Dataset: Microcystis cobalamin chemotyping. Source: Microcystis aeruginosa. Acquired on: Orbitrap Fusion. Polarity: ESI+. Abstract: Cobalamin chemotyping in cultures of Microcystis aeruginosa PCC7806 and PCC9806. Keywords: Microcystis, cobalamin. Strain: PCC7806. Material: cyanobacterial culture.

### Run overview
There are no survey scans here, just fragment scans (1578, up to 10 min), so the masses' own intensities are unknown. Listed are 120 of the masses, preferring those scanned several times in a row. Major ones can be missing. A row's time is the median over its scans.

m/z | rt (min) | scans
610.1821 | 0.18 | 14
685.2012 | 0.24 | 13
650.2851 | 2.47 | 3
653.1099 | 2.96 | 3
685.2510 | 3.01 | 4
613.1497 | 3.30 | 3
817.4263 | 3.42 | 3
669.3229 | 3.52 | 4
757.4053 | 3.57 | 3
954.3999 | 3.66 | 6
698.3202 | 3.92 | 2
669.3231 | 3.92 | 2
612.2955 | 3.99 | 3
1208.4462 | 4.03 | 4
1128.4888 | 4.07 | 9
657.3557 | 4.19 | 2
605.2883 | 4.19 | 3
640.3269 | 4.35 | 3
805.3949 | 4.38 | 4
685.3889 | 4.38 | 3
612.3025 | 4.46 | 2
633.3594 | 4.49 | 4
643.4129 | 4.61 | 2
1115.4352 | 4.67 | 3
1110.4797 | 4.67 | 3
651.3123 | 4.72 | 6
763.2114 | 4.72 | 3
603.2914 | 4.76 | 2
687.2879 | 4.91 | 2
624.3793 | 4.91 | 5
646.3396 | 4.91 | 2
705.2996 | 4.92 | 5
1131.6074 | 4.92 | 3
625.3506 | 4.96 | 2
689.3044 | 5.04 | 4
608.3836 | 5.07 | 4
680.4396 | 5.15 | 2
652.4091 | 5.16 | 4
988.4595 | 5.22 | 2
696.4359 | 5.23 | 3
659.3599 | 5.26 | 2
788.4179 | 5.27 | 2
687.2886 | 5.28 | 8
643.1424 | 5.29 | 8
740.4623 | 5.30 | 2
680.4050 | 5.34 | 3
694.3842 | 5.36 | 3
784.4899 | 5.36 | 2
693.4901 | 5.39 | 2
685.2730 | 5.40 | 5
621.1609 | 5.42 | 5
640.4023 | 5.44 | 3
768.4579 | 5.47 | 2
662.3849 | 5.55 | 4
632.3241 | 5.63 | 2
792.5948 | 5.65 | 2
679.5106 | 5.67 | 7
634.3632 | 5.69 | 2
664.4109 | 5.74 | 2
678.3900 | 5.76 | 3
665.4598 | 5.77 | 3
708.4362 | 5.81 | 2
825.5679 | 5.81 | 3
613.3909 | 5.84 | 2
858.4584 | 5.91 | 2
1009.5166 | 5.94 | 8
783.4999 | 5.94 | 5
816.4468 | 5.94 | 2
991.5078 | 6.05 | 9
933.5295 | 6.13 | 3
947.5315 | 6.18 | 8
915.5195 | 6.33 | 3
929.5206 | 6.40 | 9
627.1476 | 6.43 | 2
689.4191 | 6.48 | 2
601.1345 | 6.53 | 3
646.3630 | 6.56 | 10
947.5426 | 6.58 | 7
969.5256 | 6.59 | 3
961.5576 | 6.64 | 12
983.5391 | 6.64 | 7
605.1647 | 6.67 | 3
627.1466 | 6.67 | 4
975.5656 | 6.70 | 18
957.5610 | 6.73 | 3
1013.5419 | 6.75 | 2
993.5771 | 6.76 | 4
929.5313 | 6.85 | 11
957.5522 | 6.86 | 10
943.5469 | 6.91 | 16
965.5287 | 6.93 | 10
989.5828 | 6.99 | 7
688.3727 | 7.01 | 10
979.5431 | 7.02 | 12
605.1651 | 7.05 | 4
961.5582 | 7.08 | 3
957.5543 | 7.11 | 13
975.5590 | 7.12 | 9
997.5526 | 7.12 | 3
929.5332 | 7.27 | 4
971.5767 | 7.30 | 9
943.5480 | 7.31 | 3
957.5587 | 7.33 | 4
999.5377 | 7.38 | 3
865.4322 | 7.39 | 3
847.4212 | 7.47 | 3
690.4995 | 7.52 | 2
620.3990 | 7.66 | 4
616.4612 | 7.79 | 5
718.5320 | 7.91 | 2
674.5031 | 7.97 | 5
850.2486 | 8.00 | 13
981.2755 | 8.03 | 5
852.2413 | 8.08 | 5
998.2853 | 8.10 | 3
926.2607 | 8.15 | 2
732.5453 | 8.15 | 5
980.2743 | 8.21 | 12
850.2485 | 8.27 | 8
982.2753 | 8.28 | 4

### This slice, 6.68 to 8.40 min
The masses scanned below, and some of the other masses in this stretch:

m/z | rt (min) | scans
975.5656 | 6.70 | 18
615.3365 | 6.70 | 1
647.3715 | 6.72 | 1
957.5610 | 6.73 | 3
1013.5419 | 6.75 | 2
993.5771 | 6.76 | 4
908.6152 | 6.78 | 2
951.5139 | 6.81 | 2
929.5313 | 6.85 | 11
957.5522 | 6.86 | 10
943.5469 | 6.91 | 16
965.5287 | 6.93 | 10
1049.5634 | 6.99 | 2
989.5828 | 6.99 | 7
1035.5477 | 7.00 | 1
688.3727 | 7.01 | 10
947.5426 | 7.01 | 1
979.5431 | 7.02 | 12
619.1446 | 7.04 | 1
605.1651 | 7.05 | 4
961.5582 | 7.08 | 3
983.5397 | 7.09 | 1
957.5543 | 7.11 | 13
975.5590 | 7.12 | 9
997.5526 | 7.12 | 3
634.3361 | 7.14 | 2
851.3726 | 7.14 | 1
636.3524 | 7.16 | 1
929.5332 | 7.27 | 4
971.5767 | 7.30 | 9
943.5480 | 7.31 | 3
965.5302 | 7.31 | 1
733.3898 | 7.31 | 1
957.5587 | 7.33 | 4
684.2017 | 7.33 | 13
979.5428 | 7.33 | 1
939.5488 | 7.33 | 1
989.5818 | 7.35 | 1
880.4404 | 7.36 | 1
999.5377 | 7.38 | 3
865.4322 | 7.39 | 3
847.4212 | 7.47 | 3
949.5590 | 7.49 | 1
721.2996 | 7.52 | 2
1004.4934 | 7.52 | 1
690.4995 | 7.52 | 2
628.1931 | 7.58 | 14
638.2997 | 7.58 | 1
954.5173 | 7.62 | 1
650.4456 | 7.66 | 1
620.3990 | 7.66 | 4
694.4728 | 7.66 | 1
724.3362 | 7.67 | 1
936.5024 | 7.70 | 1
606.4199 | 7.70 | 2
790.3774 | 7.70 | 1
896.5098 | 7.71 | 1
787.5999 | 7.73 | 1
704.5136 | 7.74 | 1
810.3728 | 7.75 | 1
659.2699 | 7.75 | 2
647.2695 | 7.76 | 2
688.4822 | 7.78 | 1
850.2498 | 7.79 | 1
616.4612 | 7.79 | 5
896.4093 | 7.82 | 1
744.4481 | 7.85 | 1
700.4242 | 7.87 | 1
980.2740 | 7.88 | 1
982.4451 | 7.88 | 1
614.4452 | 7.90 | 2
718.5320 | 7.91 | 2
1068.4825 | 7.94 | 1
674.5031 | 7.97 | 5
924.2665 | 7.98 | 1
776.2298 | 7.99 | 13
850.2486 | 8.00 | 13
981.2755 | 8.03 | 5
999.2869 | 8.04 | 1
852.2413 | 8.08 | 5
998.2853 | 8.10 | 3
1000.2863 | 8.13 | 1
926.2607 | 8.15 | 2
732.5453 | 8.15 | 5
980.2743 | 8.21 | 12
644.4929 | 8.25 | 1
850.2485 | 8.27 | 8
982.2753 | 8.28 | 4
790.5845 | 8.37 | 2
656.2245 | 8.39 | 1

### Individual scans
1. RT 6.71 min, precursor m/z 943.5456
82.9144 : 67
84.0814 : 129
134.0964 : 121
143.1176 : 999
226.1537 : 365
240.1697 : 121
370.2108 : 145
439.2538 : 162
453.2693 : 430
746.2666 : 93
C47H75N8O12+; most likely C47H74N8O12 as [M+H]+. No structure assigned. (p = 0.82).
Peak formulas, by exact mass: 84.0814 = C5H10N+ | 134.0964 = C9H12N+ | 143.1176 = C7H15N2O+ | 226.1537 = C9H18N6O+• | 240.1697 = C10H20N6O+• | 439.2538 = C20H39O10+ | 453.2693 = C21H41O10+

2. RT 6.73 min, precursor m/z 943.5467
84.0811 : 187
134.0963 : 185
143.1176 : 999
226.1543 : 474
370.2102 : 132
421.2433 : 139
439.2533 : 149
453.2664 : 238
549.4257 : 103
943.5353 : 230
C47H75N8O12+; most likely C47H74N8O12 as [M+H]+. No structure assigned. (p = 0.84).
Peak formulas, by exact mass: 84.0811 = C5H10N+ | 134.0963 = C9H12N+ | 143.1176 = C7H15N2O+ | 226.1543 = C11H20N3O2+ | 370.2102 = C18H30N2O6+• | 421.2433 = C20H37O9+ | 439.2533 = C20H39O10+ | 549.4257 = C32H57N2O5+

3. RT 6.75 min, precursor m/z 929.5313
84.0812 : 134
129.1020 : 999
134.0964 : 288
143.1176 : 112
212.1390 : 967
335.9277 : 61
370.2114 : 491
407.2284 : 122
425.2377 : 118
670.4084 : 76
C46H73N8O12+; most likely C46H72N8O12 as [M+H]+. No structure assigned. (p = 0.78). Likely class: Peptidomimetics.
Peak formulas, by exact mass: 84.0812 = C5H10N+ | 129.1020 = C6H13N2O+ | 134.0964 = C9H12N+ | 143.1176 = C7H15N2O+ | 212.1390 = C10H18N3O2+ | 370.2114 = C19H26N6O2+• | 425.2377 = C19H37O10+
Candidates for C46H72N8O12 [M+H]+, with the chance of each: CCCCCC(=O)NC(CC(=O)O)C(=O)NC1C(=O)NC(CCCCN)C(=O)NC2CCC(O)N(C2=O)C(C(C)CC)C(=O)N(C)C(Cc2ccccc2)C(=O)NC(C(C)C)C(=O)OC1C (in silico) 14% | Cyanopeptolin B, CCCCCC(=O)NC(CC(=O)O)C(=O)NC1C(O)=NC(CCCCN)C(O)=NC2CCC(O)N(C2=O)C(CC(C)C)C(=O)N(C)C(Cc2ccccc2)C(O)=NC(C(C)C)C(=O)OC1C 12% | other 74%

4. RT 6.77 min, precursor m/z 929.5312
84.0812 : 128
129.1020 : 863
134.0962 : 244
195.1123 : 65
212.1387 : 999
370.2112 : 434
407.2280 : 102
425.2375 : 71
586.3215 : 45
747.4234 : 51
C46H73N8O12+; most likely C46H72N8O12 as [M+H]+. No structure assigned. (p = 0.80). Likely class: Peptidomimetics.
Peak formulas, by exact mass: 84.0812 = C5H10N+ | 129.1020 = C6H13N2O+ | 134.0962 = C9H12N+ | 195.1123 = C10H15N2O2+ | 212.1387 = C10H18N3O2+ | 370.2112 = C19H26N6O2+• | 425.2375 = C19H37O10+
Candidates for C46H72N8O12 [M+H]+, with the chance of each: CCCCCC(=O)NC(CC(=O)O)C(=O)NC1C(=O)NC(CCCCN)C(=O)NC2CCC(O)N(C2=O)C(C(C)CC)C(=O)N(C)C(Cc2ccccc2)C(=O)NC(C(C)C)C(=O)OC1C (in silico) 14% | Cyanopeptolin B, CCCCCC(=O)NC(CC(=O)O)C(=O)NC1C(O)=NC(CCCCN)C(O)=NC2CCC(O)N(C2=O)C(CC(C)C)C(=O)N(C)C(Cc2ccccc2)C(O)=NC(C(C)C)C(=O)OC1C 12% | other 74%

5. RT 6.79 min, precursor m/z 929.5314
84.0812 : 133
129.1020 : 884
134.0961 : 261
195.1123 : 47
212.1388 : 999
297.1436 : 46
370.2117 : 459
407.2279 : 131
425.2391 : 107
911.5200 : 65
C46H73N8O12+; most likely C46H72N8O12 as [M+H]+. No structure assigned. (p = 0.80). Likely class: Peptidomimetics.
Peak formulas, by exact mass: 84.0812 = C5H10N+ | 129.1020 = C6H13N2O+ | 134.0961 = C9H12N+ | 195.1123 = C10H15N2O2+ | 212.1388 = C10H18N3O2+
Candidates for C46H72N8O12 [M+H]+, with the chance of each: CCCCCC(=O)NC(CC(=O)O)C(=O)NC1C(=O)NC(CCCCN)C(=O)NC2CCC(O)N(C2=O)C(C(C)CC)C(=O)N(C)C(Cc2ccccc2)C(=O)NC(C(C)C)C(=O)OC1C (in silico) 14% | Cyanopeptolin B, CCCCCC(=O)NC(CC(=O)O)C(=O)NC1C(O)=NC(CCCCN)C(O)=NC2CCC(O)N(C2=O)C(CC(C)C)C(=O)N(C)C(Cc2ccccc2)C(O)=NC(C(C)C)C(=O)OC1C 12% | other 74%

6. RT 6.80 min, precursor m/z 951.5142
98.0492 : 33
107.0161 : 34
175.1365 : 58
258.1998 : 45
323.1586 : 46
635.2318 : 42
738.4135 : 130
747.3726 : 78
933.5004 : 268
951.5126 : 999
Appears at about the same time as scan 3, and the two masses fit one molecule, C46H72N8O12, as [M+H]+ there and [M+Na]+ here. So this ion is probably C46H72N8NaO12+.

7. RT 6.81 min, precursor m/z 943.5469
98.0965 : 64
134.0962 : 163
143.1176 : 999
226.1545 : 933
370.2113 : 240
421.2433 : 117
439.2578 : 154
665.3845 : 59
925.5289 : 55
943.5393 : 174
C47H75N8O12+; most likely C47H74N8O12 as [M+H]+. No structure assigned. (p = 0.86). Likely class: Peptidomimetics.
Peak formulas, by exact mass: 98.0965 = C6H12N+ | 134.0962 = C9H12N+ | 143.1176 = C7H15N2O+ | 226.1545 = C11H20N3O2+ | 370.2113 = C19H26N6O2+• | 421.2433 = C20H37O9+ | 943.5393 = C47H75N8O12+ (precursor)

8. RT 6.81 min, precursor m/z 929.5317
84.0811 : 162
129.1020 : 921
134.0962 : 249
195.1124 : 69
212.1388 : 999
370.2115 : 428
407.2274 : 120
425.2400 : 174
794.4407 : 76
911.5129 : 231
C46H73N8O12+; most likely C46H72N8O12 as [M+H]+. No structure assigned. (p = 0.79). Likely class: Peptidomimetics.
Peak formulas, by exact mass: 84.0811 = C5H10N+ | 129.1020 = C6H13N2O+ | 134.0962 = C9H12N+ | 195.1124 = C10H15N2O2+ | 212.1388 = C10H18N3O2+ | 370.2115 = C19H26N6O2+• | 407.2274 = C19H35O9+
Candidates for C46H72N8O12 [M+H]+, with the chance of each: CCCCCC(=O)NC(CC(=O)O)C(=O)NC1C(=O)NC(CCCCN)C(=O)NC2CCC(O)N(C2=O)C(C(C)CC)C(=O)N(C)C(Cc2ccccc2)C(=O)NC(C(C)C)C(=O)OC1C (in silico) 14% | Cyanopeptolin B, CCCCCC(=O)NC(CC(=O)O)C(=O)NC1C(O)=NC(CCCCN)C(O)=NC2CCC(O)N(C2=O)C(CC(C)C)C(=O)N(C)C(Cc2ccccc2)C(O)=NC(C(C)C)C(=O)OC1C 12% | other 74%

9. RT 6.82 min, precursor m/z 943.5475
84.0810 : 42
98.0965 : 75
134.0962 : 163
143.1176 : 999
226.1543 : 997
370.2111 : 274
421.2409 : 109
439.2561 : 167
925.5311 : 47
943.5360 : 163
C47H75N8O12+; most likely C47H74N8O12 as [M+H]+. No structure assigned. (p = 0.87). Likely class: Peptidomimetics.
Peak formulas, by exact mass: 84.0810 = C5H10N+ | 98.0965 = C6H12N+ | 134.0962 = C9H12N+ | 143.1176 = C7H15N2O+ | 226.1543 = C11H20N3O2+ | 421.2409 = C16H33N6O7+

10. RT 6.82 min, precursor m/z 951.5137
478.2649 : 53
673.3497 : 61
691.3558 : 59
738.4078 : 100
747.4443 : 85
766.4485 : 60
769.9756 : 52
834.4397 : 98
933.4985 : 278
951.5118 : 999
Elutes with scan 3, and together they fit one molecule, C46H72N8O12, as [M+H]+ there and [M+Na]+ here. So this ion is probably C46H72N8NaO12+.

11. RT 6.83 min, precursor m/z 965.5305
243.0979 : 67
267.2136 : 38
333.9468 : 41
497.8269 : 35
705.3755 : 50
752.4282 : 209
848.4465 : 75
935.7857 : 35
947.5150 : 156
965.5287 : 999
Appears at about the same time as scan 1, and together they fit one molecule, C47H74N8O12, as [M+H]+ there and [M+Na]+ here. That would make the ion C47H74N8NaO12+.
Peak formulas, by exact mass: 243.0979 = C10H15N2O5+ | 267.2136 = C9H27N6O3+ | 848.4465 = C45H62N5O11+ | 965.5287 = C47H74N8NaO12+ (precursor)

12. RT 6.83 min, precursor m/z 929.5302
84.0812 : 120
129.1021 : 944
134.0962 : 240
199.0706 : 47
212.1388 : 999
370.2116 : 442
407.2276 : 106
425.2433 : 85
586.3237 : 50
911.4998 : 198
C46H73N8O12+; most likely C46H72N8O12 as [M+H]+. No structure assigned. (p = 0.79). Likely class: Peptidomimetics.
Peak formulas, by exact mass: 84.0812 = C5H10N+ | 129.1021 = C6H13N2O+ | 134.0962 = C9H12N+ | 199.0706 = C8H11N2O4+ | 212.1388 = C10H18N3O2+ | 407.2276 = C19H35O9+ | 425.2433 = C25H33N2O4+ | 911.4998 = C46H69N7O12+•
Candidates for C46H72N8O12 [M+H]+, with the chance of each: CCCCCC(=O)NC(CC(=O)O)C(=O)NC1C(=O)NC(CCCCN)C(=O)NC2CCC(O)N(C2=O)C(C(C)CC)C(=O)N(C)C(Cc2ccccc2)C(=O)NC(C(C)C)C(=O)OC1C (in silico) 14% | Cyanopeptolin B, CCCCCC(=O)NC(CC(=O)O)C(=O)NC1C(O)=NC(CCCCN)C(O)=NC2CCC(O)N(C2=O)C(CC(C)C)C(=O)N(C)C(Cc2ccccc2)C(O)=NC(C(C)C)C(=O)OC1C 12% | other 74%

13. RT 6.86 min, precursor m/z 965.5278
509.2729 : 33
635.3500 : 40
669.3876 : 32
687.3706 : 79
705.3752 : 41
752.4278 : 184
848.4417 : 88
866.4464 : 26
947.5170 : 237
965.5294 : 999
Comes out with scan 1, and the two masses fit one molecule, C47H74N8O12, as [M+H]+ there and [M+Na]+ here. The ion is then C47H74N8NaO12+.
Peak formulas, by exact mass: 848.4417 = C43H63N5NaO11+ | 965.5294 = C47H74N8NaO12+ (precursor)

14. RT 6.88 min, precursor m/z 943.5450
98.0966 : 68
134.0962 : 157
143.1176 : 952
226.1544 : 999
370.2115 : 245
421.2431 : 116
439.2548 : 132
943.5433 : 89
The ion is C47H75N8O12+. (p = 0.93). Likely class: Peptidomimetics.
Peak formulas, by exact mass: 98.0966 = C6H12N+ | 134.0962 = C9H12N+ | 143.1176 = C7H15N2O+ | 226.1544 = C11H20N3O2+ | 370.2115 = C19H26N6O2+• | 421.2431 = C20H37O9+ | 943.5433 = C47H75N8O12+ (precursor)

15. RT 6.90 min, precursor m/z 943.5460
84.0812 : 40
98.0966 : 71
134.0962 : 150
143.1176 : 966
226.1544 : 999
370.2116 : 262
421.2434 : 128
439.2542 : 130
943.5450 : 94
C47H75N8O12+; most likely C47H74N8O12 as [M+H]+. No structure assigned. (p = 0.87). Likely class: Peptidomimetics.
Peak formulas, by exact mass: 84.0812 = C5H10N+ | 98.0966 = C6H12N+ | 134.0962 = C9H12N+ | 143.1176 = C7H15N2O+ | 226.1544 = C11H20N3O2+ | 421.2434 = C20H37O9+ | 943.5450 = C47H75N8O12+ (precursor)

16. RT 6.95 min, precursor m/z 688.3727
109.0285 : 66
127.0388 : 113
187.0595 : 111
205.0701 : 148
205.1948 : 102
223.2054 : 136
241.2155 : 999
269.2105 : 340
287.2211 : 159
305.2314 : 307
C30H58NO16+; most likely C30H54O16 as [M+NH4]+. No structure assigned. (p = 0.80).
Peak formulas, by exact mass: 109.0285 = C6H5O2+ | 127.0388 = C6H7O3+ | 187.0595 = C8H11O5+ | 205.0701 = C8H13O6+ | 205.1948 = C15H25+ | 223.2054 = C15H27O+ | 241.2155 = C15H29O2+ | 269.2105 = C16H29O3+ | 287.2211 = C16H31O4+ | 305.2314 = C16H33O5+
Candidates for C30H54O16 [M+NH4]+, with the chance of each: CC(=O)OCC1OC(OCCC(O)CCCCCCCCCCCC(O)C(=O)O)C(O)C(O)C1OC1OC(CO)C(O)C(O)C1O 16% | CC(=O)OCC1OC(OCC(O)CCCCCCCCCCCCC(O)C(=O)O)C(O)C(O)C1OC1OC(CO)C(O)C(O)C1O 7% | CC(=O)OCC1OC(OC(CCCCCCCCCCCC(CO)OC2OC(CO)C(O)C(O)C2O)CC(=O)O)C(O)C(O)C1O 4% | other 73%

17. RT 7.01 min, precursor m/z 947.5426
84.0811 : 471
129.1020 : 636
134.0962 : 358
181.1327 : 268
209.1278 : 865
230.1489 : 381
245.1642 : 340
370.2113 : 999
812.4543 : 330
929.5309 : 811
Best ion formula, uncertain: C46H75N8O13+. This ion alone may not settle the call. (p = 0.78).
Peak formulas, by exact mass: 84.0811 = C5H10N+ | 129.1020 = C6H13N2O+ | 134.0962 = C9H12N+ | 181.1327 = C10H17N2O+ | 209.1278 = C11H17N2O2+ | 245.1642 = C15H21N2O+ | 370.2113 = C19H26N6O2+• | 812.4543 = C41H62N7O10+

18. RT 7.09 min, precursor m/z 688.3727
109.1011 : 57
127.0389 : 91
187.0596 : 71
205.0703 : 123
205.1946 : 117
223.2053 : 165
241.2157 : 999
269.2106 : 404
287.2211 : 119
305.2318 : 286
C30H58NO16+; most likely C30H54O16 as [M+NH4]+. No structure assigned. (p = 0.79).
Peak formulas, by exact mass: 109.1011 = C8H13+ | 127.0389 = C6H7O3+ | 187.0596 = C8H11O5+ | 205.0703 = C8H13O6+ | 205.1946 = C15H25+ | 223.2053 = C15H27O+ | 241.2157 = C15H29O2+ | 269.2106 = C16H29O3+ | 287.2211 = C16H31O4+ | 305.2318 = C16H33O5+
Candidates for C30H54O16 [M+NH4]+, with the chance of each: CC(=O)OCC1OC(OCCC(O)CCCCCCCCCCCC(O)C(=O)O)C(O)C(O)C1OC1OC(CO)C(O)C(O)C1O 16% | CC(=O)OCC1OC(OCC(O)CCCCCCCCCCCCC(O)C(=O)O)C(O)C(O)C1OC1OC(CO)C(O)C(O)C1O 7% | CC(=O)OCC1OC(OC(CCCCCCCCCCCC(CO)OC2OC(CO)C(O)C(O)C2O)CC(=O)O)C(O)C(O)C1O 4% | other 73%

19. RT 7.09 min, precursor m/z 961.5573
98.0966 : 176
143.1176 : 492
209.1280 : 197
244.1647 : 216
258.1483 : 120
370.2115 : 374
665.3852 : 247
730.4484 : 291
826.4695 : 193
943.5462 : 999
Best ion formula, uncertain: C47H77N8O13+. This ion alone may not settle the call. (p = 0.83).
Peak formulas, by exact mass: 98.0966 = C6H12N+ | 143.1176 = C7H15N2O+ | 209.1280 = C11H17N2O2+ | 258.1483 = C16H20NO2+ | 370.2115 = C19H26N6O2+• | 826.4695 = C42H64N7O10+

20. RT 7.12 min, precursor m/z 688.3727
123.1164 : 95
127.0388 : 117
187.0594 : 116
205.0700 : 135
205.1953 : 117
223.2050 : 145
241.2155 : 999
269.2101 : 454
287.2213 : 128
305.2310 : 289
C30H58NO16+; most likely C30H54O16 as [M+NH4]+. No structure assigned. (p = 0.80).
Peak formulas, by exact mass: 123.1164 = C9H15+ | 127.0388 = C6H7O3+ | 187.0594 = C8H11O5+ | 205.0700 = C8H13O6+ | 205.1953 = C15H25+ | 223.2050 = C15H27O+ | 241.2155 = C15H29O2+ | 287.2213 = C16H31O4+
Candidates for C30H54O16 [M+NH4]+, with the chance of each: CC(=O)OCC1OC(OCCC(O)CCCCCCCCCCCC(O)C(=O)O)C(O)C(O)C1OC1OC(CO)C(O)C(O)C1O 16% | CC(=O)OCC1OC(OCC(O)CCCCCCCCCCCCC(O)C(=O)O)C(O)C(O)C1OC1OC(CO)C(O)C(O)C1O 7% | CC(=O)OCC1OC(OC(CCCCCCCCCCCC(CO)OC2OC(CO)C(O)C(O)C2O)CC(=O)O)C(O)C(O)C1O 4% | other 73%

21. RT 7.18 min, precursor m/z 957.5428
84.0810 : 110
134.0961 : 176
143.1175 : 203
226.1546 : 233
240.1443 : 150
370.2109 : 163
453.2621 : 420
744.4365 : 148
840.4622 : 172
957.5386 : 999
C46H73N10O12+; most likely C46H72N10O12 as [M+H]+. No structure assigned. A better scan would help confirm this. (p = 0.75).
Peak formulas, by exact mass: 84.0810 = C5H10N+ | 134.0961 = C9H12N+ | 143.1175 = C7H15N2O+ | 226.1546 = C11H20N3O2+ | 240.1443 = C9H22NO6+ | 370.2109 = C17H24N9O+ | 957.5386 = C46H73N10O12+ (precursor)

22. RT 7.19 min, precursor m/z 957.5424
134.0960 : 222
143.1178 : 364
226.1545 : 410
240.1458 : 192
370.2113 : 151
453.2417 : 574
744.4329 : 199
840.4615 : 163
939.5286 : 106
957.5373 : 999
C46H73N10O12+; most likely C46H72N10O12 as [M+H]+. No structure assigned. (p = 0.79). Likely class: Peptidomimetics.
Peak formulas, by exact mass: 134.0960 = C9H12N+ | 143.1178 = C7H15N2O+ | 226.1545 = C11H20N3O2+ | 240.1458 = C10H18N5O2+ | 370.2113 = C19H26N6O2+• | 840.4615 = C41H62N9O10+ | 939.5286 = C46H71N10O11+ loss of H2O | 957.5373 = C46H73N10O12+ (precursor)

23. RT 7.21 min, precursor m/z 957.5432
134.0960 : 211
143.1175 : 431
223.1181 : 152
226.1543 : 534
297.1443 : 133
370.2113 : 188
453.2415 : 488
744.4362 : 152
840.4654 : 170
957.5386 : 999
C46H73N10O12+; most likely C46H72N10O12 as [M+H]+. No structure assigned. (p = 0.80). Likely class: Peptidomimetics.
Peak formulas, by exact mass: 134.0960 = C9H12N+ | 143.1175 = C7H15N2O+ | 226.1543 = C11H20N3O2+ | 297.1443 = C14H21N2O5+ | 370.2113 = C19H26N6O2+• | 957.5386 = C46H73N10O12+ (precursor)

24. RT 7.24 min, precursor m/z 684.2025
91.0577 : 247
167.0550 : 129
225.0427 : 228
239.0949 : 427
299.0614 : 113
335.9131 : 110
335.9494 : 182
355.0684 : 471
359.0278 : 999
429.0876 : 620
Likely siloxane background ion. (p = 0.95)

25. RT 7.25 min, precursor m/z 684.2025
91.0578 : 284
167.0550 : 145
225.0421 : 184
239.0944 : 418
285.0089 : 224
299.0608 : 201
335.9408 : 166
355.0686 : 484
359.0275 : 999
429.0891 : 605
Likely siloxane background ion. (p = 0.95)

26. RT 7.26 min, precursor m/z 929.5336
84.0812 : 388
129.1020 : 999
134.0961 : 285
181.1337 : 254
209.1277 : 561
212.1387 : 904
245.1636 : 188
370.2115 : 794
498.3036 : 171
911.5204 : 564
C46H73N8O12+; most likely C46H72N8O12 as [M+H]+. No structure assigned. (p = 0.79). Likely class: Peptidomimetics.
Peak formulas, by exact mass: 84.0812 = C5H10N+ | 129.1020 = C6H13N2O+ | 134.0961 = C9H12N+ | 181.1337 = C10H17N2O+ | 209.1277 = C11H17N2O2+ | 212.1387 = C10H18N3O2+ | 245.1636 = C13H19N5+• | 370.2115 = C19H26N6O2+•
Candidates for C46H72N8O12 [M+H]+, with the chance of each: CCCCCC(=O)NC(CC(=O)O)C(=O)NC1C(=O)NC(CCCCN)C(=O)NC2CCC(O)N(C2=O)C(C(C)CC)C(=O)N(C)C(Cc2ccccc2)C(=O)NC(C(C)C)C(=O)OC1C (in silico) 14% | Cyanopeptolin B, CCCCCC(=O)NC(CC(=O)O)C(=O)NC1C(O)=NC(CCCCN)C(O)=NC2CCC(O)N(C2=O)C(CC(C)C)C(=O)N(C)C(Cc2ccccc2)C(O)=NC(C(C)C)C(=O)OC1C 12% | other 74%

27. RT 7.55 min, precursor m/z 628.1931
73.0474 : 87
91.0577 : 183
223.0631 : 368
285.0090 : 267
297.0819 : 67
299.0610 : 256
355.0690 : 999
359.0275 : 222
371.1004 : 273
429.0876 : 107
Likely siloxane background ion. (p = 0.95)

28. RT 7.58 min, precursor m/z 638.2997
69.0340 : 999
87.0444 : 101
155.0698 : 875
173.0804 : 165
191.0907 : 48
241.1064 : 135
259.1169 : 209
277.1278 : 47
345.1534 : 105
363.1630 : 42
Likely CC(O)CC(=O)OC(C)CC(=O)OC(C)CC(=O)OC(C)CC(=O)OC(C)CC(=O)OC(C)CC(=O)OC(C)CC(=O)O (C28H44O15, [M+NH4]+). (p = 0.78). Likely class: Carboxylic acids and derivatives.
Peak formulas, by exact mass: 69.0340 = C4H5O+ | 87.0444 = C4H7O2+ | 155.0698 = C8H11O3+ | 173.0804 = C8H13O4+ | 191.0907 = C8H15O5+ | 241.1064 = C12H17O5+ | 259.1169 = C12H19O6+ | 277.1278 = C12H21O7+
Candidates for C28H44O15 [M+NH4]+, with the chance of each: CC(O)CC(=O)OC(C)CC(=O)OC(C)CC(=O)OC(C)CC(=O)OC(C)CC(=O)OC(C)CC(=O)OC(C)CC(=O)O 78% | other 22%

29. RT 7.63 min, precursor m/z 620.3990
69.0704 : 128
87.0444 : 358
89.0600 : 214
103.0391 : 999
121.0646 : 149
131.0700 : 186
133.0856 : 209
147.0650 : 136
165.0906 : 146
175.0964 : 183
C31H58NO11+; most likely C31H54O11 as [M+NH4]+. No structure assigned. (p = 0.92).
Peak formulas, by exact mass: 69.0704 = C5H9+ | 87.0444 = C4H7O2+ | 89.0600 = C4H9O2+ | 103.0391 = C4H7O3+ | 121.0646 = C8H9O+ | 131.0700 = C6H11O3+ | 133.0856 = C6H13O3+ | 147.0650 = C6H11O4+ | 165.0906 = C10H13O2+ | 175.0964 = C8H15O4+

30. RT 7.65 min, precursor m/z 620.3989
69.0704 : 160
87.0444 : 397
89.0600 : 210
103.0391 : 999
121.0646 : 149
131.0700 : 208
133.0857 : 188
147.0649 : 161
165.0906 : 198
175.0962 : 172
C31H58NO11+; most likely C31H54O11 as [M+NH4]+. No structure assigned. (p = 0.92).
Peak formulas, by exact mass: 69.0704 = C5H9+ | 87.0444 = C4H7O2+ | 89.0600 = C4H9O2+ | 103.0391 = C4H7O3+ | 121.0646 = C8H9O+ | 131.0700 = C6H11O3+ | 133.0857 = C6H13O3+ | 147.0649 = C6H11O4+ | 165.0906 = C10H13O2+ | 175.0962 = C8H15O4+

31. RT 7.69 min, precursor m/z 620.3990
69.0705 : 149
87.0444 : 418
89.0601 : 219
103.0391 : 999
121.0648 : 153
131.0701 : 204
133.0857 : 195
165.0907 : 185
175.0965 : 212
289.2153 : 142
C31H58NO11+; most likely C31H54O11 as [M+NH4]+. No structure assigned. (p = 0.92).
Peak formulas, by exact mass: 69.0705 = C5H9+ | 87.0444 = C4H7O2+ | 89.0601 = C4H9O2+ | 103.0391 = C4H7O3+ | 121.0648 = C8H9O+ | 131.0701 = C6H11O3+ | 133.0857 = C6H13O3+ | 165.0907 = C10H13O2+ | 175.0965 = C8H15O4+ | 289.2153 = C19H29O2+

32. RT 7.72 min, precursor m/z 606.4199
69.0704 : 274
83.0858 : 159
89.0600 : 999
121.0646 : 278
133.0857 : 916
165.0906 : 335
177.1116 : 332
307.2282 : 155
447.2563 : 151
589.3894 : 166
C31H60NO10+; most likely C31H56O10 as [M+NH4]+. No structure assigned. (p = 0.95).
Peak formulas, by exact mass: 69.0704 = C5H9+ | 83.0858 = C6H11+ | 89.0600 = C4H9O2+ | 121.0646 = C8H9O+ | 133.0857 = C6H13O3+ | 165.0906 = C10H13O2+ | 177.1116 = C8H17O4+

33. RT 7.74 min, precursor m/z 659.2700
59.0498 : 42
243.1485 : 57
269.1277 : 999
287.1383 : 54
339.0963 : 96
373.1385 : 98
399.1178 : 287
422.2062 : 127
C35H39N4O9+; most likely C35H38N4O9 as [M+H]+. No structure assigned. (p = 0.86). Likely class: Tetrapyrroles and derivatives.
Peak formulas, by exact mass: 59.0498 = C3H7O+ | 243.1485 = C15H19N2O+ | 269.1277 = C16H17N2O2+ | 287.1383 = C16H19N2O3+ | 373.1385 = C19H21N2O6+ | 399.1178 = C20H19N2O7+ | 422.2062 = C21H30N2O7+•

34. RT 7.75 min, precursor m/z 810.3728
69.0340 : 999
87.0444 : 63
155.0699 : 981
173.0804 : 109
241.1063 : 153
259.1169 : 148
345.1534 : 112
Likely CC(O)CC(=O)OC(C)CC(=O)OC(C)CC(=O)OC(C)CC(=O)OC(C)CC(=O)OC(C)CC(=O)OC(C)CC(=O)OC(C)CC(=O)OC(C)CC(=O)O (C36H56O19, [M+NH4]+). (p = 0.73). Likely class: Carboxylic acids and derivatives.
Peak formulas, by exact mass: 69.0340 = C4H5O+ | 87.0444 = C4H7O2+ | 155.0699 = C8H11O3+ | 173.0804 = C8H13O4+ | 241.1063 = C12H17O5+ | 259.1169 = C12H19O6+
Candidates for C36H56O19 [M+NH4]+, with the chance of each: CC(O)CC(=O)OC(C)CC(=O)OC(C)CC(=O)OC(C)CC(=O)OC(C)CC(=O)OC(C)CC(=O)OC(C)CC(=O)OC(C)CC(=O)OC(C)CC(=O)O 73% | other 27%

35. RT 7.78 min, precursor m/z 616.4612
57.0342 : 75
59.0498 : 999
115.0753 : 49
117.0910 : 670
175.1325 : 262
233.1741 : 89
Likely PPG (10), CC(O)COC(C)COC(C)COC(C)COC(C)COC(C)COC(C)COC(C)COC(C)COC(C)CO (C30H62O11, [M+NH4]+). (p = 0.81). Likely class: Organooxygen compounds.
Peak formulas, by exact mass: 57.0342 = C3H5O+ | 59.0498 = C3H7O+ | 115.0753 = C6H11O2+ | 117.0910 = C6H13O2+ | 175.1325 = C9H19O3+ | 233.1741 = C12H25O4+
Candidates for C30H62O11 [M+NH4]+, with the chance of each: PPG (10), CC(O)COC(C)COC(C)COC(C)COC(C)COC(C)COC(C)COC(C)COC(C)COC(C)CO 81% | CC(O)COC(C)COC(C)COC(C)COC(C)COCC(C)OCC(C)OCC(C)OCC(C)OCC(C)O 6% | other 13%

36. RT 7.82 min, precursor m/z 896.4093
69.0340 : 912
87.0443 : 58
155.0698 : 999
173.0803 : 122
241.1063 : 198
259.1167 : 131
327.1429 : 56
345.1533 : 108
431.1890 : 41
Likely CC(O)CC(=O)OC(C)CC(=O)OC(C)CC(=O)OC(C)CC(=O)OC(C)CC(=O)OC(C)CC(=O)OC(C)CC(=O)OC(C)CC(=O)OC(C)CC(=O)OC(C)CC(=O)O (C40H62O21, [M+NH4]+). (p = 0.74). Likely class: Carboxylic acids and derivatives.
Peak formulas, by exact mass: 69.0340 = C4H5O+ | 87.0443 = C4H7O2+ | 155.0698 = C8H11O3+ | 173.0803 = C8H13O4+ | 241.1063 = C12H17O5+ | 259.1167 = C12H19O6+
Candidates for C40H62O21 [M+NH4]+, with the chance of each: CC(O)CC(=O)OC(C)CC(=O)OC(C)CC(=O)OC(C)CC(=O)OC(C)CC(=O)OC(C)CC(=O)OC(C)CC(=O)OC(C)CC(=O)OC(C)CC(=O)OC(C)CC(=O)O 74% | other 26%

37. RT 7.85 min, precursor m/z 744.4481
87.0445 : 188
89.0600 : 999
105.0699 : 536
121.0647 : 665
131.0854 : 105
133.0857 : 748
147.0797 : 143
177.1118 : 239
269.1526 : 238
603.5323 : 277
C38H66NO13+; most likely C38H62O13 as [M+NH4]+. No structure assigned. (p = 0.87).
Peak formulas, by exact mass: 87.0445 = C4H7O2+ | 89.0600 = C4H9O2+ | 105.0699 = C8H9+ | 121.0647 = C8H9O+ | 131.0854 = C10H11+ | 133.0857 = C6H13O3+ | 147.0797 = C10H11O+ | 177.1118 = C8H17O4+

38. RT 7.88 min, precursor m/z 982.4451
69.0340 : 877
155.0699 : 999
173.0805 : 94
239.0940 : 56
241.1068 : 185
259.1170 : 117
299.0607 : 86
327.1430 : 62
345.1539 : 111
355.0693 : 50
C44H72NO23+; most likely C44H68O23 as [M+NH4]+. No structure assigned. (p = 0.90).
Peak formulas, by exact mass: 69.0340 = C4H5O+ | 155.0699 = C8H11O3+ | 173.0805 = C8H13O4+ | 241.1068 = C12H17O5+ | 259.1170 = C12H19O6+ | 299.0607 = C9H15O11+ | 327.1430 = C16H23O7+ | 345.1539 = C16H25O8+
Candidates for C44H68O23 [M+NH4]+, with the chance of each: CC(O)CC(=O)OC(C)CC(=O)OC(C)CC(=O)OC(C)CC(=O)OC(C)CC(=O)OC(C)CC(=O)OC(C)CC(=O)OC(C)CC(=O)OC(C)CC(=O)OC(C)CC(=O)OC(C)CC(=O)O (in silico) 19% | other 81%

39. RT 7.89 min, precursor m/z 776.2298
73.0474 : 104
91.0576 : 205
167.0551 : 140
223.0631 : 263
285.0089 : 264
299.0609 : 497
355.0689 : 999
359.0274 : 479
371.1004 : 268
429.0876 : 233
Likely siloxane background ion. (p = 0.95)

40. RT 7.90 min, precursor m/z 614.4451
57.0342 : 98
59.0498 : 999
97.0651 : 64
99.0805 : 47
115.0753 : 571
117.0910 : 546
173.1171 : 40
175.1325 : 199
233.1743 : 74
C30H64NO11+; most likely C30H60O11 as [M+NH4]+. No structure assigned. (p = 0.94). Likely class: Organooxygen compounds.
Peak formulas, by exact mass: 57.0342 = C3H5O+ | 59.0498 = C3H7O+ | 97.0651 = C6H9O+ | 99.0805 = C6H11O+ | 115.0753 = C6H11O2+ | 117.0910 = C6H13O2+ | 173.1171 = C9H17O3+ | 175.1325 = C9H19O3+ | 233.1743 = C12H25O4+
Candidates for C30H60O11 [M+NH4]+, with the chance of each: CC(O)COC(C)COC(C)COC(C)COC(C)COC(C)COC(C)COC(C)COC(C)COCC1CO1 (in silico) 16% | CC(CO)OCC(C)OCC(C)OCC(C)OCC(C)OCC(C)OCC(C)OCC(C)OCC(C)OCC1CO1 (in silico) 6% | other 78%

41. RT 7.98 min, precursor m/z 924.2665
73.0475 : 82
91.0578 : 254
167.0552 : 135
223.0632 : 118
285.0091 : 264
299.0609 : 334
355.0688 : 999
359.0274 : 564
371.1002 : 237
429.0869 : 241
Likely siloxane background ion. (p = 0.95)

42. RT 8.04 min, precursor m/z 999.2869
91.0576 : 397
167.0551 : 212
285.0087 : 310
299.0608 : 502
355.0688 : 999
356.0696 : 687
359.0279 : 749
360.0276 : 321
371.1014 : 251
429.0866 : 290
Likely siloxane background ion. (p = 0.95)

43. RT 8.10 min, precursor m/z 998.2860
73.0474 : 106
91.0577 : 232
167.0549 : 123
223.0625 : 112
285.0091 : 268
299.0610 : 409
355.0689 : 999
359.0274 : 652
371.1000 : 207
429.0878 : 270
Likely siloxane background ion. (p = 0.95)

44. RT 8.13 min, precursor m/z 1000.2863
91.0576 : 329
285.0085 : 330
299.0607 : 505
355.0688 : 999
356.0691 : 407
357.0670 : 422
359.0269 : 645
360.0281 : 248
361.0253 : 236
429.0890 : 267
Likely siloxane background ion. (p = 0.95)

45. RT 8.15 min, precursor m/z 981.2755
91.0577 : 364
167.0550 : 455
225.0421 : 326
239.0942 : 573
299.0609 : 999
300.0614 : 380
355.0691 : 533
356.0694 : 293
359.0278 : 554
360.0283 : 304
Likely siloxane background ion. (p = 0.95)

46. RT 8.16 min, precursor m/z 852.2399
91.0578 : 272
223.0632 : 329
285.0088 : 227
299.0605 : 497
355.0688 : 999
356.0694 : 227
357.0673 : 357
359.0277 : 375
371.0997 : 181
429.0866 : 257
Likely siloxane background ion. (p = 0.95)

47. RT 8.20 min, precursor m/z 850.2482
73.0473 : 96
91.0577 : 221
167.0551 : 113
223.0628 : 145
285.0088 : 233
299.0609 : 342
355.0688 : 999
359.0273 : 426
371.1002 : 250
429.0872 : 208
Likely siloxane background ion. (p = 0.95)

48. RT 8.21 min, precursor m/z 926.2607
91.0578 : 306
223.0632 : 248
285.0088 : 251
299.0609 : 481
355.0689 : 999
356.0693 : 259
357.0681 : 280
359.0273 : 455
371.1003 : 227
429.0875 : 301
Likely siloxane background ion. (p = 0.95)

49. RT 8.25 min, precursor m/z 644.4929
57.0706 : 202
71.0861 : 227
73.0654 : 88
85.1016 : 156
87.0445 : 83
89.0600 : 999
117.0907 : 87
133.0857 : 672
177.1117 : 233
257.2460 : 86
[M+NH4]+ of C32H66O11; a weak lead is CCCCCCCCCCCCOCCOCCOCCOCCOCCOCCOCCOCCOCCOCCO or something close to it. (p = 0.53). Likely class: Organooxygen compounds.
Peak formulas, by exact mass: 57.0706 = C4H9+ | 71.0861 = C5H11+ | 73.0654 = C4H9O+ | 85.1016 = C6H13+ | 87.0445 = C4H7O2+ | 89.0600 = C4H9O2+ | 117.0907 = C6H13O2+ | 133.0857 = C6H13O3+ | 177.1117 = C8H17O4+

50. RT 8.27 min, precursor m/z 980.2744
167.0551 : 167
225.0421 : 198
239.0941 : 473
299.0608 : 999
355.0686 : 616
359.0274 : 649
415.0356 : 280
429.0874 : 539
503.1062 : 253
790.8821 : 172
Likely siloxane background ion. (p = 0.95)

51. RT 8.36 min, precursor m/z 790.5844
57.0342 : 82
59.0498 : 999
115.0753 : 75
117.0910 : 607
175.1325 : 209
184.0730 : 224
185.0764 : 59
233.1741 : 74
Likely CC(O)COC(C)COC(C)COC(C)COC(C)COC(C)COC(C)COC(C)COC(C)COC(C)COC(C)COC(C)COC(C)CO (C39H80O14, [M+NH4]+). (p = 0.79). Likely class: Organooxygen compounds.
Peak formulas, by exact mass: 57.0342 = C3H5O+ | 59.0498 = C3H7O+ | 115.0753 = C6H11O2+ | 117.0910 = C6H13O2+ | 175.1325 = C9H19O3+ | 233.1741 = C12H25O4+
Candidates for C39H80O14 [M+NH4]+, with the chance of each: CC(O)COC(C)COC(C)COC(C)COC(C)COC(C)COC(C)COC(C)COC(C)COC(C)COC(C)COC(C)COC(C)CO 79% | other 21%

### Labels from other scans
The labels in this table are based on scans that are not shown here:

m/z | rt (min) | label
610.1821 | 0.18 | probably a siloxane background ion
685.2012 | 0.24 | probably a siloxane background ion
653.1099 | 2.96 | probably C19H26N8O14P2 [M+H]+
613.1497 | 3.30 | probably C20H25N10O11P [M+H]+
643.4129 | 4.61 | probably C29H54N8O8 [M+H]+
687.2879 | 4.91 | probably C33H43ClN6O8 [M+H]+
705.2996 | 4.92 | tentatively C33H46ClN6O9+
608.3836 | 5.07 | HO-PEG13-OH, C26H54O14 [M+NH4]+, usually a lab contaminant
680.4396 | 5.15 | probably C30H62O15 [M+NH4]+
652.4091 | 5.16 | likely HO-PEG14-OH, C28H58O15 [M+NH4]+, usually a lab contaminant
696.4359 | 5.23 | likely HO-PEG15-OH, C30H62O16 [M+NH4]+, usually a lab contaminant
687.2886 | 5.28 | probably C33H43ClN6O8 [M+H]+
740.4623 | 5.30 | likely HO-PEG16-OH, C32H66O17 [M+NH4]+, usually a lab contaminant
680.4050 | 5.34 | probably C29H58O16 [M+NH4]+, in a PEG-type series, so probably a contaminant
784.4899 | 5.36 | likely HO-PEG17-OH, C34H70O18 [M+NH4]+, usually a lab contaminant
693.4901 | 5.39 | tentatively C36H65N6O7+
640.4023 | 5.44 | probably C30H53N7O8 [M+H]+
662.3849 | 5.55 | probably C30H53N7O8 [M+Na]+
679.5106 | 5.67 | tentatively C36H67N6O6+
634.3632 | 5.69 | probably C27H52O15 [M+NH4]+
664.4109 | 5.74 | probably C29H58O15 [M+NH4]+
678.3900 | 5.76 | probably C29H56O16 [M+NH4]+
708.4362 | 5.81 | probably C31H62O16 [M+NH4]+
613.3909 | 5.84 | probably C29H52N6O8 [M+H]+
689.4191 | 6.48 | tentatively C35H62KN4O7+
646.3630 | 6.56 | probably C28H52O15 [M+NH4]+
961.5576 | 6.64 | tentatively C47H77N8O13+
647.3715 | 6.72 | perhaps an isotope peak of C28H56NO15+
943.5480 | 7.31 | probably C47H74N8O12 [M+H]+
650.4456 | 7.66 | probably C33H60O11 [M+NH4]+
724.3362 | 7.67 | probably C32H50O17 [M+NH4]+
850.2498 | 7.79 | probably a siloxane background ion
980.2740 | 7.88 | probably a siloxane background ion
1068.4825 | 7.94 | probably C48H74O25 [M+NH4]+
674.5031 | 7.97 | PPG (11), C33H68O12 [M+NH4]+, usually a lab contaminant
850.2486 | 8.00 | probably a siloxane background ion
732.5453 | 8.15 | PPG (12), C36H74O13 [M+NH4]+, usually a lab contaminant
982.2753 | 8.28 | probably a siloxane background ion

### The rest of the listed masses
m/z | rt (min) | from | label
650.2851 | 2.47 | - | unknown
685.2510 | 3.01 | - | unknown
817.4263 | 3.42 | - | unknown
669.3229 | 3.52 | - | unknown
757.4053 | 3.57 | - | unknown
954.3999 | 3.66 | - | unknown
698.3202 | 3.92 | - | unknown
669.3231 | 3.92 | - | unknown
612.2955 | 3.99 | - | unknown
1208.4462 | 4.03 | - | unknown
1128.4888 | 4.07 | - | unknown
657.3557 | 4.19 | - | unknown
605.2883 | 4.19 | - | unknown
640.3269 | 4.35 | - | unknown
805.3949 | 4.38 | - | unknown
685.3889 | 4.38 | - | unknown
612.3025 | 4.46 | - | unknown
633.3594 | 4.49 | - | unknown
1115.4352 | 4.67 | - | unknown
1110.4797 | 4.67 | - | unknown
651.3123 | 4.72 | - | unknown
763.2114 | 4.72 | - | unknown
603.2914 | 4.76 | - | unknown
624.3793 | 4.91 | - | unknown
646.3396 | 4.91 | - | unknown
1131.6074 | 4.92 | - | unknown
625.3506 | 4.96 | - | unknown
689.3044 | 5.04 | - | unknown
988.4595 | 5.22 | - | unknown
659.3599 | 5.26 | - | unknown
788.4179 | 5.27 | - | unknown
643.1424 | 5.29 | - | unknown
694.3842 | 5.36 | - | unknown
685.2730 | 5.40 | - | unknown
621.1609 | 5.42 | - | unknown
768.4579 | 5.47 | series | likely an ethoxylated polymer, one of a series with steps of C2H4O
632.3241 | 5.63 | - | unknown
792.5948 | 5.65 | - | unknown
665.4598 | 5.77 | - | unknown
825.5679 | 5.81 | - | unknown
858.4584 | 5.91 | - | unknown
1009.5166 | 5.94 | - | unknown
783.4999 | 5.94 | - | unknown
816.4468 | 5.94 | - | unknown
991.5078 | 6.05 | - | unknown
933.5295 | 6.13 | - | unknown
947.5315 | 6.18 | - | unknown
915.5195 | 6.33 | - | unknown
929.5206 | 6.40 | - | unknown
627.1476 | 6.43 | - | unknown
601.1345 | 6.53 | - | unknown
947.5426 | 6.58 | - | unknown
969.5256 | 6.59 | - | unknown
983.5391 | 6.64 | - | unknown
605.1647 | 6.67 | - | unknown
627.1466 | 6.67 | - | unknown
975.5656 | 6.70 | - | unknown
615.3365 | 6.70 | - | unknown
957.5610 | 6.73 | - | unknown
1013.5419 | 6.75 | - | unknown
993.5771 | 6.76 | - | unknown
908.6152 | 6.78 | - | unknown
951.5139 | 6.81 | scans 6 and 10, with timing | probably [M+Na]+ of the molecule that gives 929.5313 (C46H72N8O12)
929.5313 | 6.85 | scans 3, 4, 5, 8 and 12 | probably C46H72N8O12 [M+H]+
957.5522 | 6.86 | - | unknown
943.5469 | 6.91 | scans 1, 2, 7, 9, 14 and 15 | probably C47H74N8O12 [M+H]+
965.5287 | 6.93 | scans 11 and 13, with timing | probably [M+Na]+ of the molecule that gives 943.5469 (C47H74N8O12)
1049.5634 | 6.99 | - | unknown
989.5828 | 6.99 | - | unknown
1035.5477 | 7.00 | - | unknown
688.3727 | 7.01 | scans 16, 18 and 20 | probably C30H54O16 [M+NH4]+
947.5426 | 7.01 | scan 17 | tentatively C46H75N8O13+
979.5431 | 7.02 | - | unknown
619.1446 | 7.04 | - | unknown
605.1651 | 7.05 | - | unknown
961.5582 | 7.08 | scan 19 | tentatively C47H77N8O13+
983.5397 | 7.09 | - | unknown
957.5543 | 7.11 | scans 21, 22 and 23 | probably C46H72N10O12 [M+H]+
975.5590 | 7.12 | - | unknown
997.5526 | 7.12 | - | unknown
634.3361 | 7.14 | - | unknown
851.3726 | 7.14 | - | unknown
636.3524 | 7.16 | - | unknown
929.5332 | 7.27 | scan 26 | probably C46H72N8O12 [M+H]+
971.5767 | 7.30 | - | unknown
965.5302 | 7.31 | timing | probably [M+Na]+ of the molecule that gives 943.5480 (C47H74N8O12)
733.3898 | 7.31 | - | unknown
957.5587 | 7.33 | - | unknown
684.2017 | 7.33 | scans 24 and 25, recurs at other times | probably a siloxane background ion (perhaps background, or a peak's tail)
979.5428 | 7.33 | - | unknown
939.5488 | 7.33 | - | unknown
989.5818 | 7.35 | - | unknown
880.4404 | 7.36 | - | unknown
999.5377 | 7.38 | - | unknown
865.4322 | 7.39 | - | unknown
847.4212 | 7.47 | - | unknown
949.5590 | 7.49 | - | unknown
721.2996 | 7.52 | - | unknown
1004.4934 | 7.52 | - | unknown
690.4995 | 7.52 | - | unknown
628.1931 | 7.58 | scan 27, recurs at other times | probably a siloxane background ion (perhaps background, or a peak's tail)
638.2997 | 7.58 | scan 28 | likely CC(O)CC(=O)OC(C)CC(=O)OC(C)CC(=O)OC(C)CC(=O)OC(C)CC(=O)OC(C)CC(=O)OC(C)CC(=O)O, C28H44O15 [M+NH4]+, usually a lab contaminant
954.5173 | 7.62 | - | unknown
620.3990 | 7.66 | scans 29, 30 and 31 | probably C31H54O11 [M+NH4]+
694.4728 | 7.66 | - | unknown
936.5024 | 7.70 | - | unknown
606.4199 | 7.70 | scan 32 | probably C31H56O10 [M+NH4]+
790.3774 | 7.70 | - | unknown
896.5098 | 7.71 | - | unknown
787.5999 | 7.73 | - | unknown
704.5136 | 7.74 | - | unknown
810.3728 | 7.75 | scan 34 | likely CC(O)CC(=O)OC(C)CC(=O)OC(C)CC(=O)OC(C)CC(=O)OC(C)CC(=O)OC(C)CC(=O)OC(C)CC(=O)OC(C)CC(=O)OC(C)CC(=O)O, C36H56O19 [M+NH4]+, usually a lab contaminant
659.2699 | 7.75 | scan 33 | probably C35H38N4O9 [M+H]+
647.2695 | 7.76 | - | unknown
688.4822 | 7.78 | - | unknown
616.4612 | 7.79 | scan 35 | likely PPG (10), C30H62O11 [M+NH4]+, usually a lab contaminant
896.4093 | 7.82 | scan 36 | likely CC(O)CC(=O)OC(C)CC(=O)OC(C)CC(=O)OC(C)CC(=O)OC(C)CC(=O)OC(C)CC(=O)OC(C)CC(=O)OC(C)CC(=O)OC(C)CC(=O)OC(C)CC(=O)O, C40H62O21 [M+NH4]+
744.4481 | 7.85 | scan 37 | probably C38H62O13 [M+NH4]+
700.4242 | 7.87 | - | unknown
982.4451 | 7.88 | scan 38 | probably C44H68O23 [M+NH4]+
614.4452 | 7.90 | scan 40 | probably C30H60O11 [M+NH4]+
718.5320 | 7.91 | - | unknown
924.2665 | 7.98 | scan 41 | probably a siloxane background ion
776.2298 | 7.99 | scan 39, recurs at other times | probably a siloxane background ion (perhaps background, or a peak's tail)
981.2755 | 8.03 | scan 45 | probably a siloxane background ion
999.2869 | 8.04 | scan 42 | probably a siloxane background ion
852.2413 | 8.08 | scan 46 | probably a siloxane background ion
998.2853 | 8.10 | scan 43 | probably a siloxane background ion
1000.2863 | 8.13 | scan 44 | probably a siloxane background ion
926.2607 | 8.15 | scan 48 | probably a siloxane background ion
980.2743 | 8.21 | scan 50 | probably a siloxane background ion
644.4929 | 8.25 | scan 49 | tentatively CCCCCCCCCCCCOCCOCCOCCOCCOCCOCCOCCOCCOCCOCCO or an isomer, C32H66O11 [M+NH4]+, usually a lab contaminant
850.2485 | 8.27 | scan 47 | probably a siloxane background ion
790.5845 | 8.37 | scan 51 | likely CC(O)COC(C)COC(C)COC(C)COC(C)COC(C)COC(C)COC(C)COC(C)COC(C)COC(C)COC(C)COC(C)CO, C39H80O14 [M+NH4]+, usually a lab contaminant
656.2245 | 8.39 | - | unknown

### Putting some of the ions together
- At 6.85 min, 2 masses probably come from one molecule, C46H72N8O12: 929.5313 [M+H]+ and 951.5139 [M+Na]+.
- At 6.91 min, 2 masses probably come from one molecule, C47H74N8O12: 943.5469 [M+H]+ and 965.5287 [M+Na]+.
- At 7.31 min, 2 masses probably come from one molecule, C47H74N8O12: 943.5480 [M+H]+ and 965.5302 [M+Na]+.